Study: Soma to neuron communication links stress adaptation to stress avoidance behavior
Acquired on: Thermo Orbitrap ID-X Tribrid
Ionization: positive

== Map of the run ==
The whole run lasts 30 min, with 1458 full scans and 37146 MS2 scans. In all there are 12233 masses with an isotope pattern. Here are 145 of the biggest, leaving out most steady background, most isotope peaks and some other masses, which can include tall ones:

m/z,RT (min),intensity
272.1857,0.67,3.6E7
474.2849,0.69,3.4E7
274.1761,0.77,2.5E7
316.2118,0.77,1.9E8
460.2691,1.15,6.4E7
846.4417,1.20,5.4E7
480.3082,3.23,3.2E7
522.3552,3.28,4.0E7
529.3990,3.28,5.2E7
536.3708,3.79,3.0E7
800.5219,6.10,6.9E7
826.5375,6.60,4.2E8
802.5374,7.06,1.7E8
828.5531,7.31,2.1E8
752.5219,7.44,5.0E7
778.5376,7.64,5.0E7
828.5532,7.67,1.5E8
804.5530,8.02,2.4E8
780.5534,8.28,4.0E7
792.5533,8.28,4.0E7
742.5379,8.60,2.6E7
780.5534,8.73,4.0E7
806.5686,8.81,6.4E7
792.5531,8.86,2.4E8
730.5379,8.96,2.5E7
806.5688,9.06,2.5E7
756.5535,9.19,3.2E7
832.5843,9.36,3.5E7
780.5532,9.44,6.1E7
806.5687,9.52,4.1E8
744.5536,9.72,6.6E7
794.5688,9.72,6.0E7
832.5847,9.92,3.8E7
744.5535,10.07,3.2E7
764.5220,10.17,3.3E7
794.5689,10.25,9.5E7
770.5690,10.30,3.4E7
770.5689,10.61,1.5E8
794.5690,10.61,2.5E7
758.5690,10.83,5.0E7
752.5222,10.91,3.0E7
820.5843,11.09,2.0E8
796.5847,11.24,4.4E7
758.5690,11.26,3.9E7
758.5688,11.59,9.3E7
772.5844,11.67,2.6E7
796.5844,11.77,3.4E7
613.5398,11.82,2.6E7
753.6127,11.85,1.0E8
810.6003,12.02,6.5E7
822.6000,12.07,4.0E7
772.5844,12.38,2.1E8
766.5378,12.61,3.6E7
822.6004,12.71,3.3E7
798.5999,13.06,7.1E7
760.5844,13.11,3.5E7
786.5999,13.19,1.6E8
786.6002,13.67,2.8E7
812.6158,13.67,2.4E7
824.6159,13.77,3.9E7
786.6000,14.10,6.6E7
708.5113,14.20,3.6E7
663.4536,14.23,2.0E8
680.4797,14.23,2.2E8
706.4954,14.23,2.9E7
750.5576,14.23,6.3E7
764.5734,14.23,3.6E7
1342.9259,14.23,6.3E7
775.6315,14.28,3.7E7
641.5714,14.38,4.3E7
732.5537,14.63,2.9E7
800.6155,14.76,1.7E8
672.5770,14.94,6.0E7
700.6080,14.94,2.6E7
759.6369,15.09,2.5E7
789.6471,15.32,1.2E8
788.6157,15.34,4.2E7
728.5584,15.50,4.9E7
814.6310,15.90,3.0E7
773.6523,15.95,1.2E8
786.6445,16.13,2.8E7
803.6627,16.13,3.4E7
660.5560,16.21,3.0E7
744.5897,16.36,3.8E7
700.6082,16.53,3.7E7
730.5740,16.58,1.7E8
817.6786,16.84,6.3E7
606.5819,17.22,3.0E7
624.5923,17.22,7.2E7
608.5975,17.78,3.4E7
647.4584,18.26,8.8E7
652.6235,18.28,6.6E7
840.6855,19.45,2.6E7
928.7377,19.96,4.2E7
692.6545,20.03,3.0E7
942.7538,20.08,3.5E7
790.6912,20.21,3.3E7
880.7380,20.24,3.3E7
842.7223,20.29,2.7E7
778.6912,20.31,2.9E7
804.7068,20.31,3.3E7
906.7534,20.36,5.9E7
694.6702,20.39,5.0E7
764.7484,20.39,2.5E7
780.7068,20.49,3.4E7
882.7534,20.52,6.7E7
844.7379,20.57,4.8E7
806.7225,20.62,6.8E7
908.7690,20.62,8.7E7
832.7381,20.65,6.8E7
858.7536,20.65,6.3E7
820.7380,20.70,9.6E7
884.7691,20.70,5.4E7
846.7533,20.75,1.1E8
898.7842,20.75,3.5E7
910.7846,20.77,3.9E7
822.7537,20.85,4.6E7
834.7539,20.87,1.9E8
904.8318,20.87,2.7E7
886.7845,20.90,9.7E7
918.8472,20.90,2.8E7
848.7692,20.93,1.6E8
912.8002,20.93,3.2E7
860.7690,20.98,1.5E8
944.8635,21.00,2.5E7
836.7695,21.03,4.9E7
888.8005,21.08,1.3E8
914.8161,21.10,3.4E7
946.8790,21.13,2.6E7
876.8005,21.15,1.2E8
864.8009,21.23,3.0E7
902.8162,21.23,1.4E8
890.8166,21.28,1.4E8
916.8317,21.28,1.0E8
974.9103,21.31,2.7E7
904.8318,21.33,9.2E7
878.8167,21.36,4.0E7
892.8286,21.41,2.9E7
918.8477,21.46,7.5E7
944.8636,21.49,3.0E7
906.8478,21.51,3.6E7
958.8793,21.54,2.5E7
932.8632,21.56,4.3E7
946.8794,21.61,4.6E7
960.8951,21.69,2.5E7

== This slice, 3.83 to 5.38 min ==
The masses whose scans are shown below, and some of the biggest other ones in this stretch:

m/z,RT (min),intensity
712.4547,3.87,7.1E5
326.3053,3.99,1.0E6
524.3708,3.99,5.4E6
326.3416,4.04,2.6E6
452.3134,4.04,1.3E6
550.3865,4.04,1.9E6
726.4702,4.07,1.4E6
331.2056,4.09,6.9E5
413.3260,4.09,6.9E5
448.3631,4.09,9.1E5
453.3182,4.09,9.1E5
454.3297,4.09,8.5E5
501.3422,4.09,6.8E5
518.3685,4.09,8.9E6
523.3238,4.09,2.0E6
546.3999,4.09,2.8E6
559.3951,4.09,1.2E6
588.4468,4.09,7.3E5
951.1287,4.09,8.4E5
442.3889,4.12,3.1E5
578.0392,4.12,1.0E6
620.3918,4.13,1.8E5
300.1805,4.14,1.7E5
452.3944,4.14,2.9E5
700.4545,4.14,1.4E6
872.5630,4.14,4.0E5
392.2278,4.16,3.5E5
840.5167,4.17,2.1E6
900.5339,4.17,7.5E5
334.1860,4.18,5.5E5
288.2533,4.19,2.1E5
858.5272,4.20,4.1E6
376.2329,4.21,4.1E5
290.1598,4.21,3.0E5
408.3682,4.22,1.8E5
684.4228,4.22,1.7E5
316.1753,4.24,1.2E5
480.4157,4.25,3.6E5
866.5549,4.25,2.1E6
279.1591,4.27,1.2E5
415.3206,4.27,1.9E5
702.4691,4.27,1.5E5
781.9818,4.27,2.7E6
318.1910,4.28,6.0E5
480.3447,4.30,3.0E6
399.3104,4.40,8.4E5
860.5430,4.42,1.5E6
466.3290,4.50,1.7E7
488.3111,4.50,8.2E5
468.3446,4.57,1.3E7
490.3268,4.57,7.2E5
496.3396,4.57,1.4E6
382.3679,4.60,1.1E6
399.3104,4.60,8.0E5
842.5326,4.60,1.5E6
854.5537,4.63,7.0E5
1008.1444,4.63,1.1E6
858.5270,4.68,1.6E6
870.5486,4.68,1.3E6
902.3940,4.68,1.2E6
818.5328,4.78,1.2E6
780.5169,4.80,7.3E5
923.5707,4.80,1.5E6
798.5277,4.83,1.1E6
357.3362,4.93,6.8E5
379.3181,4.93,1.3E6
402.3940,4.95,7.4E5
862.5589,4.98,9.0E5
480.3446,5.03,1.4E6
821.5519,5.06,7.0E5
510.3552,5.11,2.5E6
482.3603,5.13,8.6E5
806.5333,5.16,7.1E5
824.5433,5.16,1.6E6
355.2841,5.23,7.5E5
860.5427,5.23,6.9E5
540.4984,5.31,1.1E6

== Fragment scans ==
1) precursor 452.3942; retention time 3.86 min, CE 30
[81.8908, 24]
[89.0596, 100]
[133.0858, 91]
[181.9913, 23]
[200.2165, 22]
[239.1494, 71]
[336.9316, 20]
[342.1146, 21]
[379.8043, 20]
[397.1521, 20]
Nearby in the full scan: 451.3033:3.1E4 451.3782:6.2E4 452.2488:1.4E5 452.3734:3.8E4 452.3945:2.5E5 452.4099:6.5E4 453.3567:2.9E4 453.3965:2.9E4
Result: [M+NH4]+ of C24H50O6; a weak lead is CCCCCCCCCCCCCCOCCOCCOCCOCCOCCO or something close to it. This scan alone may not settle the call. The spectrum may be mixed.
Assigned peaks: m/z 239.1494 C10H23O6+

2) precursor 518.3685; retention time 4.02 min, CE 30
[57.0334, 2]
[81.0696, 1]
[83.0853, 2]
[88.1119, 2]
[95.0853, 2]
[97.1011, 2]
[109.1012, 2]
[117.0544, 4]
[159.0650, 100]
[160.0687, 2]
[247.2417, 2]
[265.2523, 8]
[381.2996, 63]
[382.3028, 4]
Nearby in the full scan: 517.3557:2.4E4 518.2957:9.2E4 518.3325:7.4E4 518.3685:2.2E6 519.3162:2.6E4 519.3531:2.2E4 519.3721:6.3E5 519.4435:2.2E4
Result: Ion formula C27H52NO8+; adduct and structure open.
Assigned peaks: m/z 159.0650 C7H11O4+ | m/z 265.2523 C18H33O+ | m/z 381.2996 C23H41O4+

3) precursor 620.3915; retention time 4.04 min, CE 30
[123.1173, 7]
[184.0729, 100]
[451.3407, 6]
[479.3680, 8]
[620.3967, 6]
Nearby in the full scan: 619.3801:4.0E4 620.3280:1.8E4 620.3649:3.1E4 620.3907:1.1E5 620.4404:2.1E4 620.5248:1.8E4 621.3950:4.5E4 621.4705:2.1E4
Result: Ion formula C31H59NO9P+; adduct and structure open. Likely class: Glycerophospholipids.
Assigned peaks: m/z 123.1173 C9H15+ | m/z 184.0729 C5H15NO4P+ | m/z 451.3407 C27H47O5+ | m/z 620.3967 C31H59NO9P+ (precursor)

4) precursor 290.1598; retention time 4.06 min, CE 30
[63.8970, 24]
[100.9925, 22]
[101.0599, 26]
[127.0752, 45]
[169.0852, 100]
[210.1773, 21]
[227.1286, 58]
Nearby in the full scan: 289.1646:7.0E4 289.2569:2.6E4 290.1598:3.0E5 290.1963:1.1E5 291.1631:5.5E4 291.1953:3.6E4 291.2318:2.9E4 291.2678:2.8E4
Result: Ion formula C13H24NO6+; adduct and structure open.
Assigned peaks: m/z 101.0599 C5H9O2+ | m/z 127.0752 C7H11O2+ | m/z 169.0852 C9H13O3+

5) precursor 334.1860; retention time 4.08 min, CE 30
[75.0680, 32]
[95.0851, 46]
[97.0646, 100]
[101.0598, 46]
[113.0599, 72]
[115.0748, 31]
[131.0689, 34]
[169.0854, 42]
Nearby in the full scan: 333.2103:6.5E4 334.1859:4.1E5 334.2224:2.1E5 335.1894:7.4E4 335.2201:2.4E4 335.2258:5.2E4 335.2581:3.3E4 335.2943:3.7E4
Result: Ion formula C15H28NO7+; adduct and structure open.
Assigned peaks: m/z 95.0851 C7H11+ | m/z 97.0646 C6H9O+ | m/z 101.0598 C5H9O2+ | m/z 113.0599 C6H9O2+ | m/z 115.0748 C6H11O2+ | m/z 169.0854 C9H13O3+

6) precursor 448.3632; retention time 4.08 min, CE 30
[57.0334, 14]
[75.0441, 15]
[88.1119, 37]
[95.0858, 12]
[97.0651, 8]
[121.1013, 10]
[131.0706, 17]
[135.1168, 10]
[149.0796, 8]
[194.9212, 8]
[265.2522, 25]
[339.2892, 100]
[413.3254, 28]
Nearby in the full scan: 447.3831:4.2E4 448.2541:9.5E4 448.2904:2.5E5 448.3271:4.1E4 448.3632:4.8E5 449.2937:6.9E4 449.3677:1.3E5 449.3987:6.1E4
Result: Ion formula C24H50NO6+; adduct and structure open. Likely class: Glycerolipids.
Assigned peaks: m/z 57.0334 C3H5O+ | m/z 75.0441 C3H7O2+ | m/z 95.0858 C7H11+ | m/z 97.0651 C6H9O+ | m/z 121.1013 C9H13+ | m/z 131.0706 C6H11O3+ | m/z 135.1168 C10H15+ | m/z 149.0796 C6H13O4+ | m/z 339.2892 C21H39O3+ | m/z 413.3254 C24H45O5+

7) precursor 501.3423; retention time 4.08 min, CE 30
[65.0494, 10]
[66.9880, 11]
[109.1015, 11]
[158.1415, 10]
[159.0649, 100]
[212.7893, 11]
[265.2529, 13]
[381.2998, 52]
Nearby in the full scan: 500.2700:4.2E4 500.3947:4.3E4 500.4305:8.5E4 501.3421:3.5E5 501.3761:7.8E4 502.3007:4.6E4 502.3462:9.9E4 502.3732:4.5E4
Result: Comes out with scan 2, and the two masses fit one molecule, C27H48O8, as [M+NH4]+ there and [M+H]+ here. [M+H]+ of C27H48O8; a weak lead is 2,3-diacetyloxypropyl 9-acetyloxyoctadecanoate, CCCCCCCCCC(CCCCCCCC(=O)OCC(COC(C)=O)OC(C)=O)OC(C)=O or something close to it.
Assigned peaks: m/z 109.1015 C8H13+ | m/z 159.0649 C7H11O4+ | m/z 265.2529 C18H33O+ | m/z 381.2998 C23H41O4+

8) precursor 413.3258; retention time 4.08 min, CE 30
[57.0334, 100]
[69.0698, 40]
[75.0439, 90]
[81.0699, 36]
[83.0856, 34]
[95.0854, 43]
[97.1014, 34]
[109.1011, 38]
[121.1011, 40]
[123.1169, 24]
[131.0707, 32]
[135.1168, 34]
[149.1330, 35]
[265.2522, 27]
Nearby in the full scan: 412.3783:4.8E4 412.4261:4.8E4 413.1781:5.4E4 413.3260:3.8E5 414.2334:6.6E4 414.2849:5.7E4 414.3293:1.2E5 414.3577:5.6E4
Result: Appears at about the same time as scan 6, and together they fit one molecule, C24H46O6, as [M+NH4]+ there and [M+H-H2O]+ here. That would make the ion C24H45O5+.
Assigned peaks: m/z 57.0334 C3H5O+ | m/z 69.0698 C5H9+ | m/z 75.0439 C3H7O2+ | m/z 81.0699 C6H9+ | m/z 83.0856 C6H11+ | m/z 95.0854 C7H11+ | m/z 97.1014 C7H13+ | m/z 109.1011 C8H13+ | m/z 121.1011 C9H13+ | m/z 123.1169 C9H15+ | m/z 131.0707 C6H11O3+ | m/z 135.1168 C10H15+ | m/z 149.1330 C11H17+ | m/z 265.2522 C18H33O+

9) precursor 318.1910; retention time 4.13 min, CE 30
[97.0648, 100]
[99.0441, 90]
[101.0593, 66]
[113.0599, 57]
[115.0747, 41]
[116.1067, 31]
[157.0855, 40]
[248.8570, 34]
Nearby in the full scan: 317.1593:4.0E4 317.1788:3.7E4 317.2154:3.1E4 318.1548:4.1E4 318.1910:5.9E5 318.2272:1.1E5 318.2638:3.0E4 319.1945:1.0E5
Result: Ion formula C15H28NO6+; adduct and structure open.
Assigned peaks: m/z 97.0648 C6H9O+ | m/z 99.0441 C5H7O2+ | m/z 101.0593 C5H9O2+ | m/z 113.0599 C6H9O2+ | m/z 115.0747 C6H11O2+ | m/z 157.0855 C8H13O3+

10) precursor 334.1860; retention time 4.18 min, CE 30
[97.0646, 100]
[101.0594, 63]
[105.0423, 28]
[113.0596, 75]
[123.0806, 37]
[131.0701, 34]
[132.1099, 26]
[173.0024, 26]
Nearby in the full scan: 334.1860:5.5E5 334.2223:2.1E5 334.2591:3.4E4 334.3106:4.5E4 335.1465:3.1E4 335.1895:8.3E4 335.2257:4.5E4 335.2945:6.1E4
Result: Ion formula C15H28NO7+; adduct and structure open.
Assigned peaks: m/z 97.0646 C6H9O+ | m/z 101.0594 C5H9O2+ | m/z 113.0596 C6H9O2+ | m/z 123.0806 C8H11O+ | m/z 131.0701 C6H11O3+

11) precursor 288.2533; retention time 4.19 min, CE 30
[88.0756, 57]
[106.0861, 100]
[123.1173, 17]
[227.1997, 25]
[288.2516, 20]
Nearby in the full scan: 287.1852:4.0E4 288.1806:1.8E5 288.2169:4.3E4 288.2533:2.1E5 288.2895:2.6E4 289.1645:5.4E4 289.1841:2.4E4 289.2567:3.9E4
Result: Lauryl diethanolamide, CCCCCCCCCCCC(=O)N(CCO)CCO or a close isomer (C16H33NO3, [M+H]+). Likely class: Fatty Acyls.
Ranked candidates for C16H33NO3 [M+H]+: 0.16 Lauryl diethanolamide, CCCCCCCCCCCC(=O)N(CCO)CCO | 0.84 not listed
Assigned peaks: m/z 88.0756 C4H10NO+ | m/z 106.0861 C4H12NO2+ | m/z 123.1173 C9H15+ | m/z 227.1997 C14H27O2+ | m/z 288.2516 C16H34NO3+ (precursor)

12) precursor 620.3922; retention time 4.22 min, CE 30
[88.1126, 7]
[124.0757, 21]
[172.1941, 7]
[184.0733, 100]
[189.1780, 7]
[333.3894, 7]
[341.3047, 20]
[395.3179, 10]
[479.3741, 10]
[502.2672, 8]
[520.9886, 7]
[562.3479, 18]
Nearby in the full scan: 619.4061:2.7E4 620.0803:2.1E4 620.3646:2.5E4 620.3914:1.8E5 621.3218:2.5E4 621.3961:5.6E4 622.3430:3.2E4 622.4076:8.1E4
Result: Ion formula C31H59NO9P+; adduct and structure open. Likely class: Glycerophospholipids.
Assigned peaks: m/z 88.1126 C5H14N+ | m/z 124.0757 C7H10NO+ | m/z 184.0733 C5H15NO4P+ | m/z 341.3047 C21H41O3+ | m/z 562.3479 C28H53NO8P+

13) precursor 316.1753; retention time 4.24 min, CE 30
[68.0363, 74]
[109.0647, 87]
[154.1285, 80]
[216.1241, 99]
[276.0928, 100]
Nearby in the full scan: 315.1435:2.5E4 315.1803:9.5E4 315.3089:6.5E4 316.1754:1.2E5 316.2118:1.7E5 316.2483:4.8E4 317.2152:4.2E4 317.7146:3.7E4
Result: Ion formula C15H26NO6+; adduct and structure open. This scan alone may not settle the call. The spectrum may be mixed.

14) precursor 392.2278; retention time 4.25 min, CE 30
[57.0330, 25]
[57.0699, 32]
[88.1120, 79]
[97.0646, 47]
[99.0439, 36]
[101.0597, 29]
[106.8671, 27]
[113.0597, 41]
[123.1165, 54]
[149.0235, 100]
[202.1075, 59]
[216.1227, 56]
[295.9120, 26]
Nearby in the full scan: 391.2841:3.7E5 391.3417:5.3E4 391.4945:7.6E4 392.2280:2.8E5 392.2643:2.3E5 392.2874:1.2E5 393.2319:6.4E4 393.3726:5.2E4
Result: Ion formula probably C18H34NO8+. This scan alone may not settle the call. The spectrum may be mixed.
Assigned peaks: m/z 57.0330 C3H5O+ | m/z 57.0699 C4H9+ | m/z 88.1120 C5H14N+ | m/z 97.0646 C6H9O+ | m/z 99.0439 C5H7O2+ | m/z 101.0597 C5H9O2+ | m/z 113.0597 C6H9O2+ | m/z 123.1165 C9H15+ | m/z 149.0235 C8H5O3+ | m/z 202.1075 C9H16NO4+ | m/z 216.1227 C10H18NO4+

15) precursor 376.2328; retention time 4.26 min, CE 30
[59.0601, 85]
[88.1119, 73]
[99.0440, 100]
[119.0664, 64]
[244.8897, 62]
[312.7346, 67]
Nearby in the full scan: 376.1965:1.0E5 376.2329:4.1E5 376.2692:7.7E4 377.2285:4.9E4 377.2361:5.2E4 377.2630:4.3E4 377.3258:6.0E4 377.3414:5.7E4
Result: Ion formula probably C18H34NO7+. This scan alone may not settle the call. Much of the strong signal is not assigned to this ion.

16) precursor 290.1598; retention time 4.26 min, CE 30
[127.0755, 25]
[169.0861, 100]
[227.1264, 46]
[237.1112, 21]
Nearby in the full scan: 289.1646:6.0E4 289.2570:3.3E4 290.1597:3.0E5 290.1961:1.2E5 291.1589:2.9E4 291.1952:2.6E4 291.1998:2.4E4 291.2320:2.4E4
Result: Ion formula C13H24NO6+; adduct and structure open.
Assigned peaks: m/z 127.0755 C7H11O2+ | m/z 169.0861 C9H13O3+ | m/z 227.1264 C12H19O4+ | m/z 237.1112 C13H17O4+

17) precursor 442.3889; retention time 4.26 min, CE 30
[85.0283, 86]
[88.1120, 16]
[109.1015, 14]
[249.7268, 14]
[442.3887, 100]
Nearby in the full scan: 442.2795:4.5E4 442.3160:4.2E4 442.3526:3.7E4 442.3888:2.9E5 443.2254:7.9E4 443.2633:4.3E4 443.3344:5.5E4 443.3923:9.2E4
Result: A weak lead: CAR 19:0, C26H51NO4, [M+H]+.
Assigned peaks: m/z 85.0283 C4H5O2+ | m/z 88.1120 C5H14N+ | m/z 109.1015 C8H13+ | m/z 442.3887 C26H52NO4+ (precursor)

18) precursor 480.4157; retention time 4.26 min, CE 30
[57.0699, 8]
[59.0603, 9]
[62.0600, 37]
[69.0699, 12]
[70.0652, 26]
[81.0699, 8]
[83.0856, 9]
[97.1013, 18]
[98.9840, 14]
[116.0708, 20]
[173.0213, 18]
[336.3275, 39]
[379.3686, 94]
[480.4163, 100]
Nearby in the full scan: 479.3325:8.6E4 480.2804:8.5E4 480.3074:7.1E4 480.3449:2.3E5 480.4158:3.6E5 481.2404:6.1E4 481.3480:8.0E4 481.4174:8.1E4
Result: Low-mass fragments fit 116.0708 C5H10NO2+, 97.1013 C7H13+, 83.0856 C6H11+, 81.0699 C6H9+, 70.0652 C4H8N+, 69.0699 C5H9+, 62.0600 C2H8NO+, 59.0603 C2H7N2+, 57.0699 C4H9+. Possible markers: 70.0652 (proline immonium). Formula: undetermined. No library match. The spectrum may be mixed.

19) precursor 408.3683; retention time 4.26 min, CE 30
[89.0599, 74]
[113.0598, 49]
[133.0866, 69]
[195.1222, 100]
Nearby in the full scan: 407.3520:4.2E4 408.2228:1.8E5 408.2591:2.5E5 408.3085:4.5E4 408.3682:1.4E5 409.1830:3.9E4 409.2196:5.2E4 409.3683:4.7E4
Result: C22H50NO5+; most likely C22H46O5 as [M+NH4]+. No structure assigned. The spectrum may be mixed.
Ranked candidates for C22H46O5 [M+NH4]+: 0.29 2-[2-[2-(2-tetradecoxyethoxy)ethoxy]ethoxy]ethanol, CCCCCCCCCCCCCCOCCOCCOCCOCCO | 0.03 2-[2-(2-methoxy-3-tetradecoxypropoxy)ethoxy]ethanol, CCCCCCCCCCCCCCOCC(COCCOCCO)OC | 0.03 1-[2-[2-(2-hydroxyethoxy)ethoxy]ethoxy]hexadecan-2-ol, CCCCCCCCCCCCCCC(O)COCCOCCOCCO | 0.65 not listed
Assigned peaks: m/z 113.0598 C6H9O2+ | m/z 195.1222 C8H19O5+

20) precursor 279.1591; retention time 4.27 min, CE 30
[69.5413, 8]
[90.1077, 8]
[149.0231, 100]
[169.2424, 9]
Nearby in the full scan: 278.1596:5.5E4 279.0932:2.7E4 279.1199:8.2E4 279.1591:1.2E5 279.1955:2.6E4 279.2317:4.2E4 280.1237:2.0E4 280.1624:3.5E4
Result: Ion formula C16H23O4+; adduct and structure open. Likely class: Benzene and substituted derivatives. This scan alone may not settle the call. The spectrum may be mixed.
Ranked candidates for C16H22O4 [M+H]+: 0.23 Dibutyl phthalate, CCCCOC(=O)c1ccccc1C(=O)OCCCC | 0.08 Diisobutyl phthalate, CC(C)COC(=O)c1ccccc1C(=O)OCC(C)C | 0.07 Octyl hydrogen phthalate, CCCCCCCCOC(=O)c1ccccc1C(=O)O | 0.03 2-(2-methylheptoxycarbonyl)benzoic acid, CCCCCC(C)COC(=O)c1ccccc1C(=O)O | 0.59 not listed
Assigned peaks: m/z 149.0231 C8H5O3+

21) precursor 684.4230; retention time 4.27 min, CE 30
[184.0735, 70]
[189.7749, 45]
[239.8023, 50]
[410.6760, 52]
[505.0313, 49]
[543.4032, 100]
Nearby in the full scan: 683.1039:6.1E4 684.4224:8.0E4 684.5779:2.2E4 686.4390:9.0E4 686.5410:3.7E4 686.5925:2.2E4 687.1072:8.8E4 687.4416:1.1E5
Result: Ion formula probably C34H64NNaO9P+. This ion alone may not settle the call. Much of the strong signal is not assigned to this ion.

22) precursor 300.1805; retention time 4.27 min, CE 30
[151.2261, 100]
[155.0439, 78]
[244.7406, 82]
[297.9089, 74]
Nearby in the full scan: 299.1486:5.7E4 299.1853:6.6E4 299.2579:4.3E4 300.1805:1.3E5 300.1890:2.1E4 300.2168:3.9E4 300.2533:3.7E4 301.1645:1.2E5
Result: Ion formula probably C15H26NO5+. This scan alone may not settle the call. Much of the strong signal is not assigned to this ion. The spectrum may be mixed.

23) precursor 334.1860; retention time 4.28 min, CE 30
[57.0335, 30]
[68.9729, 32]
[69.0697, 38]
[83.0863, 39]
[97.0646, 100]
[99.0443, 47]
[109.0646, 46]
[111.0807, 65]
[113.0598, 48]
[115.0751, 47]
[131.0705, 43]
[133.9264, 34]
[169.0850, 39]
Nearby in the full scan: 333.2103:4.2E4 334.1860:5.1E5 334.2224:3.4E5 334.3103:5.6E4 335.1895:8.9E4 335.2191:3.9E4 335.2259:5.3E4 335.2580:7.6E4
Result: C15H28NO7+; most likely C15H24O7 as [M+NH4]+. No structure assigned.
Assigned peaks: m/z 57.0335 C3H5O+ | m/z 69.0697 C5H9+ | m/z 83.0863 C6H11+ | m/z 97.0646 C6H9O+ | m/z 99.0443 C5H7O2+ | m/z 109.0646 C7H9O+ | m/z 111.0807 C7H11O+ | m/z 113.0598 C6H9O2+ | m/z 115.0751 C6H11O2+ | m/z 131.0705 C6H11O3+ | m/z 169.0850 C9H13O3+

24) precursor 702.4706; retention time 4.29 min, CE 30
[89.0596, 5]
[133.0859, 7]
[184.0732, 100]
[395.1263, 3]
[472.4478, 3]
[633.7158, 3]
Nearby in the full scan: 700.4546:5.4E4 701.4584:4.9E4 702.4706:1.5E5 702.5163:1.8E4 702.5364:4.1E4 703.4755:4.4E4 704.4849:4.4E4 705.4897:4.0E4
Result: Ion formula probably C37H69NO9P+.
Assigned peaks: m/z 184.0732 C5H15NO4P+

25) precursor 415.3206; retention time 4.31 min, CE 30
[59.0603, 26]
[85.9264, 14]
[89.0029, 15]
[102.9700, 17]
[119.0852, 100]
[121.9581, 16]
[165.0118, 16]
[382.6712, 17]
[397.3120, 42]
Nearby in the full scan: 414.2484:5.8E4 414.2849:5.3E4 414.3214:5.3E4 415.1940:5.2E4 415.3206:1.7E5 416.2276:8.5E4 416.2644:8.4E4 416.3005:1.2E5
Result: Ion formula probably C27H43O3+. This scan alone may not settle the call. The spectrum may be mixed.

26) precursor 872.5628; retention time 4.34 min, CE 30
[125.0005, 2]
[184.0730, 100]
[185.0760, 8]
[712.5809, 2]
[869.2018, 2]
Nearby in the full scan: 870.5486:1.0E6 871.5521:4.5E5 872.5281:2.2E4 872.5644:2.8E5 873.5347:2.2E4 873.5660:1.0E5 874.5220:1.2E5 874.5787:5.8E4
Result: Ion formula probably C46H83NO12P+.
Assigned peaks: m/z 184.0730 C5H15NO4P+

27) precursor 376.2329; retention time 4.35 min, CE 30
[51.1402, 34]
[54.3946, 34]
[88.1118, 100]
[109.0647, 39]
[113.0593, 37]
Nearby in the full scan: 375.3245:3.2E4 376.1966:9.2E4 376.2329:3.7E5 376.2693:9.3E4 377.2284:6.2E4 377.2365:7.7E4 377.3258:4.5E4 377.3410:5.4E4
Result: Ion formula probably C18H34NO7+. This scan alone may not settle the call.
Assigned peaks: m/z 88.1118 C5H14N+ | m/z 109.0647 C7H9O+ | m/z 113.0593 C6H9O2+

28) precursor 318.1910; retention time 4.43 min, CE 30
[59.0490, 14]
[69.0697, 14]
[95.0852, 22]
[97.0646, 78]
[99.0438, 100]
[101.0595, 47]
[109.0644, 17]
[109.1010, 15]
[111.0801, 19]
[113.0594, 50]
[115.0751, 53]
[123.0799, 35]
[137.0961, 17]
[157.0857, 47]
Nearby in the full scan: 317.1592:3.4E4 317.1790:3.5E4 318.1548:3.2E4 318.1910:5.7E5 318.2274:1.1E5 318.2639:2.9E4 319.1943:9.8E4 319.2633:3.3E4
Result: Ion formula C15H28NO6+; adduct and structure open.
Assigned peaks: m/z 59.0490 C3H7O+ | m/z 69.0697 C5H9+ | m/z 95.0852 C7H11+ | m/z 97.0646 C6H9O+ | m/z 99.0438 C5H7O2+ | m/z 101.0595 C5H9O2+ | m/z 109.0644 C7H9O+ | m/z 109.1010 C8H13+ | m/z 111.0801 C7H11O+ | m/z 113.0594 C6H9O2+ | m/z 115.0751 C6H11O2+ | m/z 123.0799 C8H11O+ | m/z 137.0961 C9H13O+ | m/z 157.0857 C8H13O3+

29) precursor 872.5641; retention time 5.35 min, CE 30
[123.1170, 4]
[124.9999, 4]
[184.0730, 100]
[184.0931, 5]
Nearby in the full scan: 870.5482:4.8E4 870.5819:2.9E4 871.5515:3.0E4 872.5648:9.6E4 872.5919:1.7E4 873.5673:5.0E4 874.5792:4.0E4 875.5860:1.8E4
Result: Ion formula probably C46H83NO12P+.
Assigned peaks: m/z 123.1170 C9H15+ | m/z 184.0730 C5H15NO4P+

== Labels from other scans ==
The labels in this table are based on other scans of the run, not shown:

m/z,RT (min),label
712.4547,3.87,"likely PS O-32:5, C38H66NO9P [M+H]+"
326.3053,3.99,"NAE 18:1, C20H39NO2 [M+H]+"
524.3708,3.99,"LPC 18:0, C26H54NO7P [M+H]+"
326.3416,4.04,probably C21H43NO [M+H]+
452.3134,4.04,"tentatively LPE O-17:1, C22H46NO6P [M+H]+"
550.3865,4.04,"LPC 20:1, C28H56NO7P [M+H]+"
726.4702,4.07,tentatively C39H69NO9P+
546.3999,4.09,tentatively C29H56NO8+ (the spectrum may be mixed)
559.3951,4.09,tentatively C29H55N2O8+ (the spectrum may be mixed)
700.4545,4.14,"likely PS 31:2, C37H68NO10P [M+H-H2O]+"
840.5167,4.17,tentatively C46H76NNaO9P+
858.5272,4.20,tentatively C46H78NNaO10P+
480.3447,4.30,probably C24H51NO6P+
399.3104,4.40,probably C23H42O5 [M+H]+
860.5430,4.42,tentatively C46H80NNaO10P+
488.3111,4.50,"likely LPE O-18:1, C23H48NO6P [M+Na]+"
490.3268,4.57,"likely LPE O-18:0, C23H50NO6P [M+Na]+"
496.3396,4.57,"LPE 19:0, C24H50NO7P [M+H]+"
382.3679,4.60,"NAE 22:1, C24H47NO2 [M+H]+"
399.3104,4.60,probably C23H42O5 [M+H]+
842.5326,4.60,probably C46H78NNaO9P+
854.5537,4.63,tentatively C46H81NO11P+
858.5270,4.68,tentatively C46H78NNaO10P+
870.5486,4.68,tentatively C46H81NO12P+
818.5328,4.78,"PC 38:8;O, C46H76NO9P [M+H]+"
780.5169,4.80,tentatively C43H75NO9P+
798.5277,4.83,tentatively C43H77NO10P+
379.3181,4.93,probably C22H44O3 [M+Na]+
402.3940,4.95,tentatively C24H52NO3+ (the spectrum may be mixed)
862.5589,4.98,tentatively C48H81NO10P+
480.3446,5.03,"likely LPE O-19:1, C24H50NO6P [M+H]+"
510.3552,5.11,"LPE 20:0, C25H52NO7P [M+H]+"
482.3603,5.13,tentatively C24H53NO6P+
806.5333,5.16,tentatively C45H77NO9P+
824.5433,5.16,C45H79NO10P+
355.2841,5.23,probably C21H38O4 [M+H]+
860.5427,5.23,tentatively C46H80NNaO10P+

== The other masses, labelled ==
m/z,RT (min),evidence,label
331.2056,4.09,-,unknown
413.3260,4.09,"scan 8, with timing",probably [M+H-H2O]+ of the molecule that gives 448.3631 (C24H46O6)
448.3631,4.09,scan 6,"C24H50NO6+, which with 453.3182 and 413.3260 fits [M+NH4]+ of C24H46O6"
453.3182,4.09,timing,probably [M+Na]+ of the molecule that gives 448.3631 (C24H46O6)
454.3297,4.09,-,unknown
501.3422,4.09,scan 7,"tentatively 2,3-diacetyloxypropyl 9-acetyloxyoctadecanoate or an isomer, C27H48O8 [M+H]+"
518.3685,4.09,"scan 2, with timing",probably [M+NH4]+ of the molecule that gives 501.3422 (C27H48O8)
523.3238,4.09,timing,probably [M+Na]+ of the molecule that gives 501.3422 (C27H48O8)
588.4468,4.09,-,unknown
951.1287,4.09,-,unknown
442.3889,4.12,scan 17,"tentatively CAR 19:0, C26H51NO4 [M+H]+"
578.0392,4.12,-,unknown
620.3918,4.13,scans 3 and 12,C31H59NO9P+
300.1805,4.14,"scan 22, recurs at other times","tentatively C15H26NO5+ (the spectrum may be mixed) (perhaps background, or a peak's tail)"
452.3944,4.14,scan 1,"tentatively CCCCCCCCCCCCCCOCCOCCOCCOCCOCCO or an isomer, C24H50O6 [M+NH4]+ (the spectrum may be mixed), usually a lab contaminant"
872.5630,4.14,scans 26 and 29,tentatively C46H83NO12P+
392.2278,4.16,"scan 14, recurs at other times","tentatively C18H34NO8+ (the spectrum may be mixed) (perhaps background, or a peak's tail)"
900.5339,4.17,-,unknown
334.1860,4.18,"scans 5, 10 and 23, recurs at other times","probably C15H24O7 [M+NH4]+ (perhaps background, or a peak's tail)"
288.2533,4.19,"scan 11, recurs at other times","Lauryl diethanolamide or an isomer, C16H33NO3 [M+H]+, usually a lab contaminant (perhaps background, or a peak's tail)"
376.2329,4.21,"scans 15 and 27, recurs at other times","tentatively C18H34NO7+ (the spectrum may be mixed) (perhaps background, or a peak's tail)"
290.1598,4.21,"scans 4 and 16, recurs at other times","C13H24NO6+ (perhaps background, or a peak's tail)"
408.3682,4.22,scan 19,probably C22H46O5 [M+NH4]+ (the spectrum may be mixed)
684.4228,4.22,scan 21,tentatively C34H64NNaO9P+ (the spectrum may be mixed)
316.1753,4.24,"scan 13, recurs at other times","probably C15H26NO6+ (the spectrum may be mixed) (perhaps background, or a peak's tail)"
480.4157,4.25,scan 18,unknown
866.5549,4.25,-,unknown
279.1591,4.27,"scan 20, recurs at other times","probably C16H23O4+ (the spectrum may be mixed) (perhaps background, or a peak's tail)"
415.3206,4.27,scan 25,tentatively C27H43O3+ (the spectrum may be mixed)
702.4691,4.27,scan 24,tentatively C37H69NO9P+
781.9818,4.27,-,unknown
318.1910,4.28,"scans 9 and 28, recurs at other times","C15H28NO6+ (perhaps background, or a peak's tail)"
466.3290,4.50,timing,probably [M+H]+ of the molecule that gives 488.3111 (likely LPE O-18:1)
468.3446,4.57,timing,probably [M+H]+ of the molecule that gives 490.3268 (likely LPE O-18:0)
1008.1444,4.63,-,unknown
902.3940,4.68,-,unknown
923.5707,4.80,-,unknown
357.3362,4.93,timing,probably [M+H]+ of the molecule that gives 379.3181 (C22H44O3)
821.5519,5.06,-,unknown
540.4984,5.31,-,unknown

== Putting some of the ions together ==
- At 4.09 min, 3 masses probably come from one molecule, tentatively 2,3-diacetyloxypropyl 9-acetyloxyoctadecanoate or an isomer (C27H48O8): 501.3422 [M+H]+, 523.3238 [M+Na]+ and 518.3685 [M+NH4]+.
- At 4.09 min, 3 masses probably come from one molecule, C24H46O6: 448.3631 [M+NH4]+, 453.3182 [M+Na]+ and 413.3260 [M+H-H2O]+.
- At 4.50 min, 2 masses probably come from one molecule, likely LPE O-18:1 (C23H48NO6P): 488.3111 [M+Na]+ and 466.3290 [M+H]+.
- At 4.57 min, 2 masses probably come from one molecule, likely LPE O-18:0 (C23H50NO6P): 490.3268 [M+Na]+ and 468.3446 [M+H]+.
- At 4.93 min, 2 masses probably come from one molecule, C22H44O3: 379.3181 [M+Na]+ and 357.3362 [M+H]+.